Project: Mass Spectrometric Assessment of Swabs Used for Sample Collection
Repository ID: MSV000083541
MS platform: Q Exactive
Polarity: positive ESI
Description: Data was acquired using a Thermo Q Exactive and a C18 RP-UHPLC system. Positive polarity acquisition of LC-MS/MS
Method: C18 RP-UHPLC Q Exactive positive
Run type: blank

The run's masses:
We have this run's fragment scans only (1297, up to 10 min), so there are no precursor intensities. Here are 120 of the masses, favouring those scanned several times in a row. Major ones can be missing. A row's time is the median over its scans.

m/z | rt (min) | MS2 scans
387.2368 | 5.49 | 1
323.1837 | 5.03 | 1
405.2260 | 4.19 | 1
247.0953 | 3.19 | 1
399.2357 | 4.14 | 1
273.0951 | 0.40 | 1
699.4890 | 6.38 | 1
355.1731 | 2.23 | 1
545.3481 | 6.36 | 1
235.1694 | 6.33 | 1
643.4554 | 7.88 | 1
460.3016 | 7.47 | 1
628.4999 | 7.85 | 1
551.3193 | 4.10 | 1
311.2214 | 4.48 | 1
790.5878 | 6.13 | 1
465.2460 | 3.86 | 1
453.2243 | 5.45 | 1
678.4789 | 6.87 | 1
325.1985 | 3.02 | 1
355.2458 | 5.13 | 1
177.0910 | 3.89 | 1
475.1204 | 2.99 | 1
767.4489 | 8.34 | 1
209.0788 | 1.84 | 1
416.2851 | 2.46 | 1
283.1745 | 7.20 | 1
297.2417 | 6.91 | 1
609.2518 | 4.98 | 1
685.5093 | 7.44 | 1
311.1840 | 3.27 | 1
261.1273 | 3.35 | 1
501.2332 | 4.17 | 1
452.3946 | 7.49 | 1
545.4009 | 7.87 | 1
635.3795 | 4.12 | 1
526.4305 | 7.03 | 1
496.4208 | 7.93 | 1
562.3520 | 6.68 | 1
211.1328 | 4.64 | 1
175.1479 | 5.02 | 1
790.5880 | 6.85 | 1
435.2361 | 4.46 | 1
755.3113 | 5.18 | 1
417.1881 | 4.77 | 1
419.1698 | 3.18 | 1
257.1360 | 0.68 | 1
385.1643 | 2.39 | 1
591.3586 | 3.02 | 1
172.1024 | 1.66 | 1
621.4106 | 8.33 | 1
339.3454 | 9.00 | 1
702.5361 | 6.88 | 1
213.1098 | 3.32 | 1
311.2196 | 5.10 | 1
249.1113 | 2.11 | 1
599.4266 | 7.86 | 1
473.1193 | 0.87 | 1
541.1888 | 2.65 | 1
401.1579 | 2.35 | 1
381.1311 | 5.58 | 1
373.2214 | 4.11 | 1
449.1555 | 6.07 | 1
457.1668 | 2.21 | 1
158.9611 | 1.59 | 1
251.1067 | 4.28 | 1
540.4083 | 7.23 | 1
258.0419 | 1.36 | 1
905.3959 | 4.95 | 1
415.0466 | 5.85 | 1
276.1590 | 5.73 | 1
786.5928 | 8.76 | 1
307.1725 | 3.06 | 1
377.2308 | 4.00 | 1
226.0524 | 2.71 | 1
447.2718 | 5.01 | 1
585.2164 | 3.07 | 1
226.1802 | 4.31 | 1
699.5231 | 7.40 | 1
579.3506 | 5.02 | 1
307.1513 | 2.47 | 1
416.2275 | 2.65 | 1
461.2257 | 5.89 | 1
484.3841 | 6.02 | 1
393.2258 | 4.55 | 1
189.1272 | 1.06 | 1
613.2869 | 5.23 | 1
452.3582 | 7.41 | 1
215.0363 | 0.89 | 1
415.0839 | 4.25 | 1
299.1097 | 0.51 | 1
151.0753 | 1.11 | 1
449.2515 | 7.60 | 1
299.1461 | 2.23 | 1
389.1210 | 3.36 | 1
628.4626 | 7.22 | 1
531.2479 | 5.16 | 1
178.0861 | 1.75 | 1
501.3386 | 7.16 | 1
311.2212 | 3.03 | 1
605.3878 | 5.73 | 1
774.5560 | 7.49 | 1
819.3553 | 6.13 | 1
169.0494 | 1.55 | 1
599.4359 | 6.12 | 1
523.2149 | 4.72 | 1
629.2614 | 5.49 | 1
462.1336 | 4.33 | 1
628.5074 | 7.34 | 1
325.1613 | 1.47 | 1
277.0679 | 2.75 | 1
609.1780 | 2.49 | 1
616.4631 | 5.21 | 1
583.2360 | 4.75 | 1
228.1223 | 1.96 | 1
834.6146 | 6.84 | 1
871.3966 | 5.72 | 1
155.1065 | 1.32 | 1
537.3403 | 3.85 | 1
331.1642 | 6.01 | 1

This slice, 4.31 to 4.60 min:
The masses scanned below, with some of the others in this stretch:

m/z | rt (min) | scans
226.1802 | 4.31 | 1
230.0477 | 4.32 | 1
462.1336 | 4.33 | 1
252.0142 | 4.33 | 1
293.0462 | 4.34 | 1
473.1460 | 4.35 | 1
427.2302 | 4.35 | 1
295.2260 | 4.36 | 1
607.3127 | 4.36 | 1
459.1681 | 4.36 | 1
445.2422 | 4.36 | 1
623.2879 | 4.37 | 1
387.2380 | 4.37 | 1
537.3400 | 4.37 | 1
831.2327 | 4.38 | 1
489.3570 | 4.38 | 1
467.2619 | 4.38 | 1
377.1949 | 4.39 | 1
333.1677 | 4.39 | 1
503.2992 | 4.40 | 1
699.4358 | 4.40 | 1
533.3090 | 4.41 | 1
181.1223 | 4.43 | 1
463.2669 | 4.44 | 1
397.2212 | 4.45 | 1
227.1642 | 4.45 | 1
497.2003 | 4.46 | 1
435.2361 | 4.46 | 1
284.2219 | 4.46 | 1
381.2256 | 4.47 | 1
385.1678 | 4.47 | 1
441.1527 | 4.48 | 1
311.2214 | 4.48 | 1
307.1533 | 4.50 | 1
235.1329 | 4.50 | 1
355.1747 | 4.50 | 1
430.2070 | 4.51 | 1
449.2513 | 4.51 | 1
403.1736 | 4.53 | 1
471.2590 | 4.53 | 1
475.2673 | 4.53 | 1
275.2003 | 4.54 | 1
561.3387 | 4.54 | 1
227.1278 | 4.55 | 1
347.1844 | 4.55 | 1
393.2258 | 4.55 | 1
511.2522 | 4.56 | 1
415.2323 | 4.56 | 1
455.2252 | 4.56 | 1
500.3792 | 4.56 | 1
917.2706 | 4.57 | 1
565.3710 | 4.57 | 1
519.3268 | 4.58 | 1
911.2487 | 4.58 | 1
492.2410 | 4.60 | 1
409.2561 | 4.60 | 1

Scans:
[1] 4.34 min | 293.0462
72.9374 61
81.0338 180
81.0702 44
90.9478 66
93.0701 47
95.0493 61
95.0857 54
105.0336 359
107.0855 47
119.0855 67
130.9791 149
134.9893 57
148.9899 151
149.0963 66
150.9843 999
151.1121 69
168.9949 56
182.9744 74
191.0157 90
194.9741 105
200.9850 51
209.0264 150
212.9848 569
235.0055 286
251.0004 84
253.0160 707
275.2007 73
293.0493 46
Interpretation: Likely iron adduct ion: FeC13H17O4+.

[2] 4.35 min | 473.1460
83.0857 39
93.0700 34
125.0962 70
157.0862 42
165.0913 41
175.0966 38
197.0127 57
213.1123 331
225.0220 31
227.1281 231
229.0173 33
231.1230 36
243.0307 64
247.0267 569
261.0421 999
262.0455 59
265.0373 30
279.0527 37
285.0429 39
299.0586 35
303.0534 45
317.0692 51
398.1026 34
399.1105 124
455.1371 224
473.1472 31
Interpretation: Mass differences fit H2O to 455.1371. Fragments with one fitting formula: 125.0962 C8H13O+. Tentative formulas, best first: C20H26N4NaO6S+ 0.20.

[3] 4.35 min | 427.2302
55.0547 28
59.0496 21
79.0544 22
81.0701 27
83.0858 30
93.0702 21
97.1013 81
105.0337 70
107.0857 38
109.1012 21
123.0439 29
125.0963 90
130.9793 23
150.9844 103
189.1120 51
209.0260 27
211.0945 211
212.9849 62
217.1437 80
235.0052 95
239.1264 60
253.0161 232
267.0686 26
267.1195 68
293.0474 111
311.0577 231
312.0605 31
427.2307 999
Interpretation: Ion formula C20H36NaO8+; adduct and structure open. Likely class: Fatty Acyls.
Peak assignments:
427.2307 = precursor
267.1195 = C12H20NaO5+ (loss of C8H16O3)
239.1264 = C11H20NaO4+ (loss of C9H16O4)
217.1437 = C11H21O4+
211.0945 = C9H16NaO4+
209.0260 = C4H10NaO8+
189.1120 = C9H17O4+
125.0963 = C8H13O+
123.0439 = C7H7O2+
109.1012 = C8H13+
107.0857 = C8H11+
105.0337 = C7H5O+
97.1013 = C7H13+
93.0702 = C7H9+
83.0858 = C6H11+
81.0701 = C6H9+
79.0544 = C6H7+
59.0496 = C3H7O+
55.0547 = C4H7+

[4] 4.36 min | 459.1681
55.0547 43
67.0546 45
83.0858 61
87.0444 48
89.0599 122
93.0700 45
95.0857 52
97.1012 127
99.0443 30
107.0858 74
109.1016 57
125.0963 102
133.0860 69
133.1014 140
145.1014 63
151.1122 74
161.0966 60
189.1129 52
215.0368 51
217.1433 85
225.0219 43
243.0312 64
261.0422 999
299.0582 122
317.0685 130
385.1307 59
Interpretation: Fragments with one fitting formula: 151.1122 C10H15O+, 145.1014 C11H13+, 133.1014 C10H13+, 133.0860 C6H13O3+, 125.0963 C8H13O+, 109.1016 C8H13+, 107.0858 C8H11+, 97.1012 C7H13+, 95.0857 C7H11+, 89.0599 C4H9O2+, 83.0858 C6H11+. Tentative formulas, best first: C21H31O9S+ 0.20.

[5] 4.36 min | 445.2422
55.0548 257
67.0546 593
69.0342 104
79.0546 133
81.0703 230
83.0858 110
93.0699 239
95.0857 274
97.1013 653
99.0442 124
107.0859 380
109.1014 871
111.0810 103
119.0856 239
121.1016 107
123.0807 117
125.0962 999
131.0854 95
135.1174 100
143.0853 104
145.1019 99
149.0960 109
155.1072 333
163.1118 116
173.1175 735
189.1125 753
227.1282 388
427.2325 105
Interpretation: Likely formula C22H36O9 ([M+H]+, ion C22H37O9+).
Peak assignments:
427.2325 = C22H35O8+ (loss of H2O)
227.1282 = C12H19O4+
189.1125 = C9H17O4+
173.1175 = C9H17O3+
163.1118 = C11H15O+
155.1072 = C9H15O2+
149.0960 = C10H13O+
145.1019 = C11H13+
143.0853 = C11H11+
135.1174 = C10H15+
131.0854 = C10H11+
125.0962 = C8H13O+
123.0807 = C8H11O+
121.1016 = C9H13+
119.0856 = C9H11+
111.0810 = C7H11O+
109.1014 = C8H13+
107.0859 = C8H11+
99.0442 = C5H7O2+
97.1013 = C7H13+
95.0857 = C7H11+
93.0699 = C7H9+
83.0858 = C6H11+
81.0703 = C6H9+
79.0546 = C6H7+
69.0342 = C4H5O+
67.0546 = C5H7+
55.0548 = C4H7+

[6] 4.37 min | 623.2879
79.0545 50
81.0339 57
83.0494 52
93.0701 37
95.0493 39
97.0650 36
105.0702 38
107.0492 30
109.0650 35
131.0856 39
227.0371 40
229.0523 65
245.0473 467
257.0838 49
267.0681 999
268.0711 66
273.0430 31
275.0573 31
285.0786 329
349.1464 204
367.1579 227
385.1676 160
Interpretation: Fragments with one fitting formula: 83.0494 C5H7O+, 81.0339 C5H5O+, 79.0545 C6H7+.

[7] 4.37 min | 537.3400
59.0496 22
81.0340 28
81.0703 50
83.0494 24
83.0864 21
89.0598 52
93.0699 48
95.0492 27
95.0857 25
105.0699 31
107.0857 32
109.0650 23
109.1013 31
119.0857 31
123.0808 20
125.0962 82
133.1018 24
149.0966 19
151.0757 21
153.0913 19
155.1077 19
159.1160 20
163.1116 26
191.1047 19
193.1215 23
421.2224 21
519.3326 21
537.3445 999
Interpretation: Tentative formulas, best first: C30H49O8+ 0.64. Under C30H49O8+: peaks explained: 519.3326 C30H47O7+, 421.2224 C23H33O7+, 193.1215 C12H17O2+, 163.1116 C11H15O+, 159.1160 C12H15+, 155.1077 C9H15O2+, 153.0913 C9H13O2+, 151.0757 C9H11O2+, 149.0966 C10H13O+, 133.1018 C10H13+, 125.0962 C8H13O+, 123.0808 C8H11O+, 119.0857 C9H11+, 109.1013 C8H13+, 109.0650 C7H9O+, 107.0857 C8H11+, 105.0699 C8H9+, 95.0857 C7H11+, 95.0492 C6H7O+, 93.0699 C7H9+, 83.0864 C6H11+, 83.0494 C5H7O+, 81.0703 C6H9+, 81.0340 C5H5O+, 59.0496 C3H7O+.

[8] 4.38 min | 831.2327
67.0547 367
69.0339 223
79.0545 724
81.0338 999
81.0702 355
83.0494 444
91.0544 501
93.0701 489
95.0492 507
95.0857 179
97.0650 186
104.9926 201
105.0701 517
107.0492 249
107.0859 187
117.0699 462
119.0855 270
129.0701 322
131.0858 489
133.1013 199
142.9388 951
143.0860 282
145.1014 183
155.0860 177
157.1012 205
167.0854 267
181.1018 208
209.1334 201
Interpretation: Fragments with one fitting formula: 157.1012 C12H13+, 155.0860 C12H11+, 145.1014 C11H13+, 143.0860 C11H11+, 133.1013 C10H13+, 131.0858 C10H11+, 129.0701 C10H9+, 119.0855 C9H11+, 117.0699 C9H9+, 107.0859 C8H11+, 107.0492 C7H7O+, 105.0701 C8H9+, 97.0650 C6H9O+, 95.0857 C7H11+, 95.0492 C6H7O+, 93.0701 C7H9+, 91.0544 C7H7+, 83.0494 C5H7O+, 81.0702 C6H9+, 81.0338 C5H5O+, 79.0545 C6H7+, 69.0339 C4H5O+, 67.0547 C5H7+. Possible markers: 91.0544 (benzyl or tropylium).

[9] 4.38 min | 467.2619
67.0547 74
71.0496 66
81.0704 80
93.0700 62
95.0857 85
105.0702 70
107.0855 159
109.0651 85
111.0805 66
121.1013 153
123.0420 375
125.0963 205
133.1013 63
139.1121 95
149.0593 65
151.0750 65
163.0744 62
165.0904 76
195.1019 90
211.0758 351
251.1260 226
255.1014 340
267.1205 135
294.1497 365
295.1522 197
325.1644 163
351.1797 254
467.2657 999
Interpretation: Fragments with one fitting formula: 139.1121 C9H15O+, 133.1013 C10H13+, 125.0963 C8H13O+, 121.1013 C9H13+, 111.0805 C7H11O+, 109.0651 C7H9O+, 107.0855 C8H11+, 105.0702 C8H9+, 95.0857 C7H11+, 93.0700 C7H9+, 81.0704 C6H9+, 71.0496 C4H7O+, 67.0547 C5H7+.

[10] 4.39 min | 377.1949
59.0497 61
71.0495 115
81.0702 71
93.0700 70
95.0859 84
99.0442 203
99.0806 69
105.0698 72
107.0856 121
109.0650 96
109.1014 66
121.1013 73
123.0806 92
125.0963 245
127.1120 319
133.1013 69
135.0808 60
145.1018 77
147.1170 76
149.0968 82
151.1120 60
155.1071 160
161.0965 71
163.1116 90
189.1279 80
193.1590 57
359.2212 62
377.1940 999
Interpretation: Best ion formula, uncertain: C19H30NaO6+. Another ion of the same compound would help confirm this.
Peak assignments:
377.1940 = precursor
193.1590 = C13H21O+ (loss of C6H9NaO5)
189.1279 = C13H17O+ (loss of C6H13NaO5)
163.1116 = C11H15O+
161.0965 = C11H13O+
155.1071 = C9H15O2+
151.1120 = C10H15O+
149.0968 = C10H13O+
147.1170 = C11H15+
145.1018 = C11H13+
135.0808 = C9H11O+
133.1013 = C10H13+
127.1120 = C8H15O+
125.0963 = C8H13O+
123.0806 = C8H11O+
121.1013 = C9H13+
109.1014 = C8H13+
109.0650 = C7H9O+
107.0856 = C8H11+
105.0698 = C8H9+
99.0806 = C6H11O+
99.0442 = C5H7O2+
95.0859 = C7H11+
93.0700 = C7H9+
81.0702 = C6H9+
71.0495 = C4H7O+
59.0497 = C3H7O+

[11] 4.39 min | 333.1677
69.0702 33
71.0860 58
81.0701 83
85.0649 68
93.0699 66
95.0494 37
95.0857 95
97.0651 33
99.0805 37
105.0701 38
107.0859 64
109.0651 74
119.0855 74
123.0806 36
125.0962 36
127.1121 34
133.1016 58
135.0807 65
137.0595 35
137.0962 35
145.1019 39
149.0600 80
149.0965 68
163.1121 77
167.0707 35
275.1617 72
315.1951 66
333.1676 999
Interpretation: Likely formula C17H26O5 ([M+Na]+, ion C17H26NaO5+).
Peak assignments:
333.1676 = precursor
275.1617 = C15H24NaO3+ (loss of C2H2O2)
167.0707 = C9H11O3+ (loss of C8H15NaO2)
163.1121 = C11H15O+ (loss of C6H11NaO4)
149.0965 = C10H13O+ (loss of C7H13NaO4)
149.0600 = C9H9O2+ (loss of C8H17NaO3)
145.1019 = C11H13+ (loss of C6H13NaO5)
137.0962 = C9H13O+ (loss of C8H13NaO4)
137.0595 = C8H9O2+ (loss of C9H17NaO3)
135.0807 = C9H11O+ (loss of C8H15NaO4)
133.1016 = C10H13+
127.1121 = C8H15O+
125.0962 = C8H13O+
123.0806 = C8H11O+
119.0855 = C9H11+
109.0651 = C7H9O+
107.0859 = C8H11+
105.0701 = C8H9+
99.0805 = C6H11O+
97.0651 = C6H9O+
95.0857 = C7H11+
95.0494 = C6H7O+
93.0699 = C7H9+
85.0649 = C5H9O+
81.0701 = C6H9+
71.0860 = C5H11+
69.0702 = C5H9+

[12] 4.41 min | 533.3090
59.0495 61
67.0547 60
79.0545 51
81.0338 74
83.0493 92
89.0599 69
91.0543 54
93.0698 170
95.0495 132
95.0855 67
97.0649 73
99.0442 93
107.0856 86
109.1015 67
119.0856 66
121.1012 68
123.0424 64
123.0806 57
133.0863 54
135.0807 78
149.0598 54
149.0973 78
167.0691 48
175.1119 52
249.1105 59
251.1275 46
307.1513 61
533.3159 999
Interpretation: Fragments with one fitting formula: 135.0807 C9H11O+, 133.0863 C6H13O3+, 123.0806 C8H11O+, 121.1012 C9H13+, 119.0856 C9H11+, 109.1015 C8H13+, 107.0856 C8H11+, 99.0442 C5H7O2+, 97.0649 C6H9O+, 95.0855 C7H11+, 95.0495 C6H7O+, 93.0698 C7H9+, 91.0543 C7H7+, 89.0599 C4H9O2+, 83.0493 C5H7O+, 81.0338 C5H5O+, 79.0545 C6H7+, 67.0547 C5H7+, 59.0495 C3H7O+. Possible markers: 133.0863 (polyethylene glycol unit), 91.0543 (benzyl or tropylium), 89.0599 (polyethylene glycol unit).

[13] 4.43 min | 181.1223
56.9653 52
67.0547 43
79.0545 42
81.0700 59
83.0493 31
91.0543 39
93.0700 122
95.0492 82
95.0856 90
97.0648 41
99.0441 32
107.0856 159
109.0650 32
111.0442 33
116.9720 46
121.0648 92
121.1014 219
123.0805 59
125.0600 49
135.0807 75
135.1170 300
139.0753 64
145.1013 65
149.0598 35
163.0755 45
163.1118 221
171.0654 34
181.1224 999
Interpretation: Formula C11H16O2, ion [M+H]+. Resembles Dihydroactinidiolide (CC1(C)CCCC2(C)OC(=O)C=C12) but not peak for peak; possibly an isomer. Belongs to Organoheterocyclic compounds > Benzofurans.
Peak assignments:
181.1224 = precursor
163.1118 = C11H15O+ (loss of H2O)
145.1013 = C11H13+ (loss of 2 H2O)
139.0753 = C8H11O2+ (loss of C3H6)
135.1170 = C10H15+ (loss of CH2O2)
125.0600 = C7H9O2+ (loss of C4H8)
123.0805 = C8H11O+ (loss of C3H6O)
121.1014 = C9H13+ (loss of C2H4O2)
121.0648 = C8H9O+ (loss of C3H8O)
111.0442 = C6H7O2+ (loss of C5H10)
107.0856 = C8H11+ (loss of C3H6O2)
97.0648 = C6H9O+ (loss of C5H8O)
95.0856 = C7H11+ (loss of C4H6O2)
93.0700 = C7H9+ (loss of C4H8O2)
91.0543 = C7H7+ (loss of C4H10O2)
81.0700 = C6H9+ (loss of C5H8O2)
79.0545 = C6H7+ (loss of C5H10O2)
67.0547 = C5H7+ (loss of C6H10O2)

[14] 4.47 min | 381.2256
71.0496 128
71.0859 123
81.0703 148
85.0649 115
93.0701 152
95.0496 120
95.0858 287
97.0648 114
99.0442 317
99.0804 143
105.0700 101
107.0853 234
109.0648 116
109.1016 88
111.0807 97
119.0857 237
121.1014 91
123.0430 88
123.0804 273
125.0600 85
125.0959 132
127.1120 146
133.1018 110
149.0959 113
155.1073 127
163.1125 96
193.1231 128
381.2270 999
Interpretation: Ion formula C21H33O6+; adduct and structure open.
Peak assignments:
381.2270 = precursor
193.1231 = C12H17O2+ (loss of C9H16O4)
163.1125 = C11H15O+
155.1073 = C9H15O2+
149.0959 = C10H13O+
133.1018 = C10H13+
127.1120 = C8H15O+
125.0959 = C8H13O+
125.0600 = C7H9O2+
123.0804 = C8H11O+
121.1014 = C9H13+
119.0857 = C9H11+
111.0807 = C7H11O+
109.1016 = C8H13+
109.0648 = C7H9O+
107.0853 = C8H11+
105.0700 = C8H9+
99.0804 = C6H11O+
99.0442 = C5H7O2+
97.0648 = C6H9O+
95.0858 = C7H11+
95.0496 = C6H7O+
93.0701 = C7H9+
85.0649 = C5H9O+
81.0703 = C6H9+
71.0859 = C5H11+
71.0496 = C4H7O+

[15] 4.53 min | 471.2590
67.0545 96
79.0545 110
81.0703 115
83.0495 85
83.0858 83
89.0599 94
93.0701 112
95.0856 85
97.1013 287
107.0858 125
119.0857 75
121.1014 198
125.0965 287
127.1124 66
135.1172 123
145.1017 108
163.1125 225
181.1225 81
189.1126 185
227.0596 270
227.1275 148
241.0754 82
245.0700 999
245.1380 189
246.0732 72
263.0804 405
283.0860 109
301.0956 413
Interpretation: Likely formula C24H38O9 ([M+H]+, ion C24H39O9+).
Peak assignments:
245.1380 = C12H21O5+
227.1275 = C12H19O4+
189.1126 = C9H17O4+
181.1225 = C11H17O2+
163.1125 = C11H15O+
145.1017 = C11H13+
135.1172 = C10H15+
127.1124 = C8H15O+
125.0965 = C8H13O+
121.1014 = C9H13+
119.0857 = C9H11+
107.0858 = C8H11+
97.1013 = C7H13+
95.0856 = C7H11+
93.0701 = C7H9+
89.0599 = C4H9O2+
83.0858 = C6H11+
83.0495 = C5H7O+
81.0703 = C6H9+
79.0545 = C6H7+
67.0545 = C5H7+

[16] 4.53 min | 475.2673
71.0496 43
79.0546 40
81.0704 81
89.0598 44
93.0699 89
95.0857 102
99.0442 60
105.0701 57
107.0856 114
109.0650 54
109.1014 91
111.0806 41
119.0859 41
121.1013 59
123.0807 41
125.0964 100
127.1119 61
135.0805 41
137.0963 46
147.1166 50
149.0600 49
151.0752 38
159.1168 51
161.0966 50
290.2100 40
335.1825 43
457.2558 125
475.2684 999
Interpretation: Fragments with one fitting formula: 159.1168 C12H15+, 147.1166 C11H15+, 137.0963 C9H13O+, 135.0805 C9H11O+, 127.1119 C8H15O+, 125.0964 C8H13O+, 123.0807 C8H11O+, 121.1013 C9H13+, 119.0859 C9H11+, 111.0806 C7H11O+, 109.1014 C8H13+, 109.0650 C7H9O+, 107.0856 C8H11+, 105.0701 C8H9+, 99.0442 C5H7O2+, 95.0857 C7H11+, 93.0699 C7H9+, 89.0598 C4H9O2+, 81.0704 C6H9+, 79.0546 C6H7+, 71.0496 C4H7O+. Possible markers: 89.0598 (polyethylene glycol unit). Tentative formulas, best first: C25H40NaO7+ 0.43; C31H39O2S+ 0.25.

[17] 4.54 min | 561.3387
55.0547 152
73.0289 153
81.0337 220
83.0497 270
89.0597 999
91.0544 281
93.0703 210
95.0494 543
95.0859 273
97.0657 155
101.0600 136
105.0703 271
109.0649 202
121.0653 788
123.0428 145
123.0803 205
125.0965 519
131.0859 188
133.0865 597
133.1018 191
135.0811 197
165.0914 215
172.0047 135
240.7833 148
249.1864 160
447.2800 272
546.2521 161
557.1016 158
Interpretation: Fragments with one fitting formula: 135.0811 C9H11O+, 133.1018 C10H13+, 133.0865 C6H13O3+, 131.0859 C10H11+, 125.0965 C8H13O+, 121.0653 C8H9O+, 109.0649 C7H9O+, 105.0703 C8H9+, 101.0600 C5H9O2+, 95.0859 C7H11+, 95.0494 C6H7O+, 93.0703 C7H9+, 91.0544 C7H7+, 89.0597 C4H9O2+, 83.0497 C5H7O+, 81.0337 C5H5O+, 73.0289 C3H5O2+, 55.0547 C4H7+. Possible markers: 133.0865 (polyethylene glycol unit), 91.0544 (benzyl or tropylium), 89.0597 (polyethylene glycol unit). Tentative formulas, best first: C30H50NaO8+ 0.21; C27H49N2O10+ 0.15.

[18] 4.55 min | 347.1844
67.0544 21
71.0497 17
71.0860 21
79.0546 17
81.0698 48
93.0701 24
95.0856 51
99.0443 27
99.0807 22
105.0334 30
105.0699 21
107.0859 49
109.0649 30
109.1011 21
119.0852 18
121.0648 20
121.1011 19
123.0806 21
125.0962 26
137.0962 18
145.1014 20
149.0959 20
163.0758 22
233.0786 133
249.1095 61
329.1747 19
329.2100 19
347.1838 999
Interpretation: Best ion formula, uncertain: C18H28NaO5+. A better scan would help confirm this.
Peak assignments:
347.1838 = precursor
249.1095 = C12H18NaO4+ (loss of C6H10O)
233.0786 = C11H14NaO4+ (loss of C7H14O)
163.0758 = C10H11O2+ (loss of C8H17NaO3)
149.0959 = C10H13O+ (loss of C8H15NaO4)
145.1014 = C11H13+
137.0962 = C9H13O+
125.0962 = C8H13O+
123.0806 = C8H11O+
121.1011 = C9H13+
121.0648 = C8H9O+
119.0852 = C9H11+
109.1011 = C8H13+
109.0649 = C7H9O+
107.0859 = C8H11+
105.0699 = C8H9+
105.0334 = C7H5O+
99.0807 = C6H11O+
99.0443 = C5H7O2+
95.0856 = C7H11+
93.0701 = C7H9+
81.0698 = C6H9+
79.0546 = C6H7+
71.0860 = C5H11+
71.0497 = C4H7O+
67.0544 = C5H7+

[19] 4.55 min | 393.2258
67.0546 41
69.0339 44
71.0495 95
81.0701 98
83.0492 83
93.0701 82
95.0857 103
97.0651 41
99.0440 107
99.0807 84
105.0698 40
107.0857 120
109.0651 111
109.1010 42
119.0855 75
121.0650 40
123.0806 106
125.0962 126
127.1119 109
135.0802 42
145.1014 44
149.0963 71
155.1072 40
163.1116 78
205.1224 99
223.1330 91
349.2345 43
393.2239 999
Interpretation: Likely formula C20H34O6 ([M+Na]+, ion C20H34NaO6+).
Peak assignments:
393.2239 = precursor
349.2345 = C19H34NaO4+ (loss of CO2)
223.1330 = C13H19O3+ (loss of C7H15NaO3)
205.1224 = C13H17O2+
163.1116 = C11H15O+
155.1072 = C9H15O2+
149.0963 = C10H13O+
145.1014 = C11H13+
135.0802 = C9H11O+
127.1119 = C8H15O+
125.0962 = C8H13O+
123.0806 = C8H11O+
121.0650 = C8H9O+
119.0855 = C9H11+
109.1010 = C8H13+
109.0651 = C7H9O+
107.0857 = C8H11+
105.0698 = C8H9+
99.0807 = C6H11O+
99.0440 = C5H7O2+
97.0651 = C6H9O+
95.0857 = C7H11+
93.0701 = C7H9+
83.0492 = C5H7O+
81.0701 = C6H9+
71.0495 = C4H7O+
69.0339 = C4H5O+
67.0546 = C5H7+

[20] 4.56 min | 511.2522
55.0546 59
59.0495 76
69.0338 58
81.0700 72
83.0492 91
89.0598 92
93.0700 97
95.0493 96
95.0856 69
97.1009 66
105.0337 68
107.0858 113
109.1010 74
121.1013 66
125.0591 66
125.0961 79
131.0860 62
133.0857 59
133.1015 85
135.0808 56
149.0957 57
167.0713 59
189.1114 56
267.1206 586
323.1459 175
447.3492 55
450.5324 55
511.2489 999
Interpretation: Best ion formula, uncertain: C24H40NaO10+.
Peak assignments:
511.2489 = precursor
323.1459 = C15H24NaO6+ (loss of C9H16O4)
267.1206 = C12H20NaO5+
189.1114 = C9H17O4+
167.0713 = C9H11O3+
149.0957 = C10H13O+
135.0808 = C9H11O+
133.1015 = C10H13+
133.0857 = C6H13O3+
131.0860 = C10H11+
125.0961 = C8H13O+
125.0591 = C7H9O2+
121.1013 = C9H13+
109.1010 = C8H13+
107.0858 = C8H11+
105.0337 = C7H5O+
97.1009 = C7H13+
95.0856 = C7H11+
95.0493 = C6H7O+
93.0700 = C7H9+
89.0598 = C4H9O2+
83.0492 = C5H7O+
81.0700 = C6H9+
69.0338 = C4H5O+
59.0495 = C3H7O+
55.0546 = C4H7+

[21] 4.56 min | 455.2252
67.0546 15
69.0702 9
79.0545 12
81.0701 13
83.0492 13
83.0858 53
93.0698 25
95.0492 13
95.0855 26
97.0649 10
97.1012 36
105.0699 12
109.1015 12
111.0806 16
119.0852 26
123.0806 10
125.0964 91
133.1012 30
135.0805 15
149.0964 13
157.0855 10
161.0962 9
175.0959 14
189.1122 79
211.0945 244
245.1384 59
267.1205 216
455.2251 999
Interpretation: Best ion formula, uncertain: C21H36NaO9+.
Peak assignments:
455.2251 = precursor
267.1205 = C12H20NaO5+ (loss of C9H16O4)
245.1384 = C12H21O5+
211.0945 = C9H16NaO4+
189.1122 = C9H17O4+
175.0959 = C8H15O4+
157.0855 = C8H13O3+
149.0964 = C10H13O+
135.0805 = C9H11O+
133.1012 = C10H13+
125.0964 = C8H13O+
123.0806 = C8H11O+
119.0852 = C9H11+
111.0806 = C7H11O+
109.1015 = C8H13+
105.0699 = C8H9+
97.1012 = C7H13+
97.0649 = C6H9O+
95.0855 = C7H11+
95.0492 = C6H7O+
93.0698 = C7H9+
83.0858 = C6H11+
83.0492 = C5H7O+
81.0701 = C6H9+
79.0545 = C6H7+
67.0546 = C5H7+

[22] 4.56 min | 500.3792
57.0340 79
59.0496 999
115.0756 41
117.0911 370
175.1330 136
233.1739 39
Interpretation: [M+NH4]+ of C24H50O9, probably PPG (8), CC(O)COC(C)COC(C)COC(C)COC(C)COC(C)COC(C)COC(C)CO. Likely class: Organooxygen compounds.
Chance of each structure for C24H50O9 [M+NH4]+:
PPG (8), CC(O)COC(C)COC(C)COC(C)COC(C)COC(C)COC(C)COC(C)CO 0.72
CC(O)COC(C)COC(C)COC(C)COCC(C)OCC(C)OCC(C)OCC(C)O 0.06
none of these 0.22
Peak assignments:
175.1330 = C9H19O3+
117.0911 = C6H13O2+
115.0756 = C6H11O2+
59.0496 = C3H7O+
57.0340 = C3H5O+

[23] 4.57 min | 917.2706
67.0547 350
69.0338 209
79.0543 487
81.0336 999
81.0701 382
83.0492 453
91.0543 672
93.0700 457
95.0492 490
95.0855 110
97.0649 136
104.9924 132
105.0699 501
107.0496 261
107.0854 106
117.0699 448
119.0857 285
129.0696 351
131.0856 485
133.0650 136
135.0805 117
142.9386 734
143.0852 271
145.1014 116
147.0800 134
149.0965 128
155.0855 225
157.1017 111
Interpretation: Fragments with one fitting formula: 157.1017 C12H13+, 155.0855 C12H11+, 149.0965 C10H13O+, 145.1014 C11H13+, 143.0852 C11H11+, 135.0805 C9H11O+, 131.0856 C10H11+, 129.0696 C10H9+, 119.0857 C9H11+, 117.0699 C9H9+, 107.0854 C8H11+, 107.0496 C7H7O+, 105.0699 C8H9+, 97.0649 C6H9O+, 95.0855 C7H11+, 95.0492 C6H7O+, 93.0700 C7H9+, 91.0543 C7H7+, 83.0492 C5H7O+, 81.0701 C6H9+, 81.0336 C5H5O+, 79.0543 C6H7+, 69.0338 C4H5O+, 67.0547 C5H7+. Possible markers: 91.0543 (benzyl or tropylium).

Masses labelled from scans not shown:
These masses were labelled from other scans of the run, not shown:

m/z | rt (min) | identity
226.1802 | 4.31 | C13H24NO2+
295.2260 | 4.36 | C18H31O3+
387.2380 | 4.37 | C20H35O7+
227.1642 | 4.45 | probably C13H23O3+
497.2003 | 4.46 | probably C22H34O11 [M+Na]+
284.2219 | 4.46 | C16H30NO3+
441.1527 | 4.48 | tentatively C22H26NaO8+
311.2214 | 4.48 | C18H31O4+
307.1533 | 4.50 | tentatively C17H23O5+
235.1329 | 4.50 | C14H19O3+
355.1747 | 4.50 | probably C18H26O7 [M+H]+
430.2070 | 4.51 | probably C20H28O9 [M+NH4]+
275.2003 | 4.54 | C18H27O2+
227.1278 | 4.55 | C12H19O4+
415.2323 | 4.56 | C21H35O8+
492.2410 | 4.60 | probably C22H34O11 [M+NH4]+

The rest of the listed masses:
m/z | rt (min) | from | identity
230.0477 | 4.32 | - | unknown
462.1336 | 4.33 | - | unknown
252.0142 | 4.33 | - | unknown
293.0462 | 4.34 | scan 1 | probably an iron adduct ion
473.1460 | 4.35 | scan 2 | unknown
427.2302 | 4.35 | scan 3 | C20H36NaO8+
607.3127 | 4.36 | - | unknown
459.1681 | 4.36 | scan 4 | unknown
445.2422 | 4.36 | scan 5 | probably C22H36O9 [M+H]+
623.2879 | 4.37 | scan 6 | unknown
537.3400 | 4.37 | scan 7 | unknown
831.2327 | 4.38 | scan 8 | unknown
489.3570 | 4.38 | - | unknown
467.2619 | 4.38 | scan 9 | unknown
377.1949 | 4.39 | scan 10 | tentatively C19H30NaO6+
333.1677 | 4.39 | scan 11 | probably C17H26O5 [M+Na]+
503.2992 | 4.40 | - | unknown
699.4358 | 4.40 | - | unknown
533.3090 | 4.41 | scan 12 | unknown
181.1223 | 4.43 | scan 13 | tentatively Dihydroactinidiolide or an isomer, C11H16O2 [M+H]+
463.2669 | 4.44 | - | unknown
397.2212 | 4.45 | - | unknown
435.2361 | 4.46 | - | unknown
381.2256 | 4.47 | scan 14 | C21H33O6+
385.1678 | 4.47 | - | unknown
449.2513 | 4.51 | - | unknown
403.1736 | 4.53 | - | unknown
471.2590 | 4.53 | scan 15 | probably C24H38O9 [M+H]+
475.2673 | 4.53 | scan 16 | unknown
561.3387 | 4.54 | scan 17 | unknown
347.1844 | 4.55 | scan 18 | tentatively C18H28NaO5+
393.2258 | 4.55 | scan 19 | probably C20H34O6 [M+Na]+
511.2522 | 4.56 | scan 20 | tentatively C24H40NaO10+
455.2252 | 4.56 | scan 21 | tentatively C21H36NaO9+
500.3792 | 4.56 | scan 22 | likely PPG (8), C24H50O9 [M+NH4]+, usually a lab contaminant
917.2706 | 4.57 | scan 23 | unknown
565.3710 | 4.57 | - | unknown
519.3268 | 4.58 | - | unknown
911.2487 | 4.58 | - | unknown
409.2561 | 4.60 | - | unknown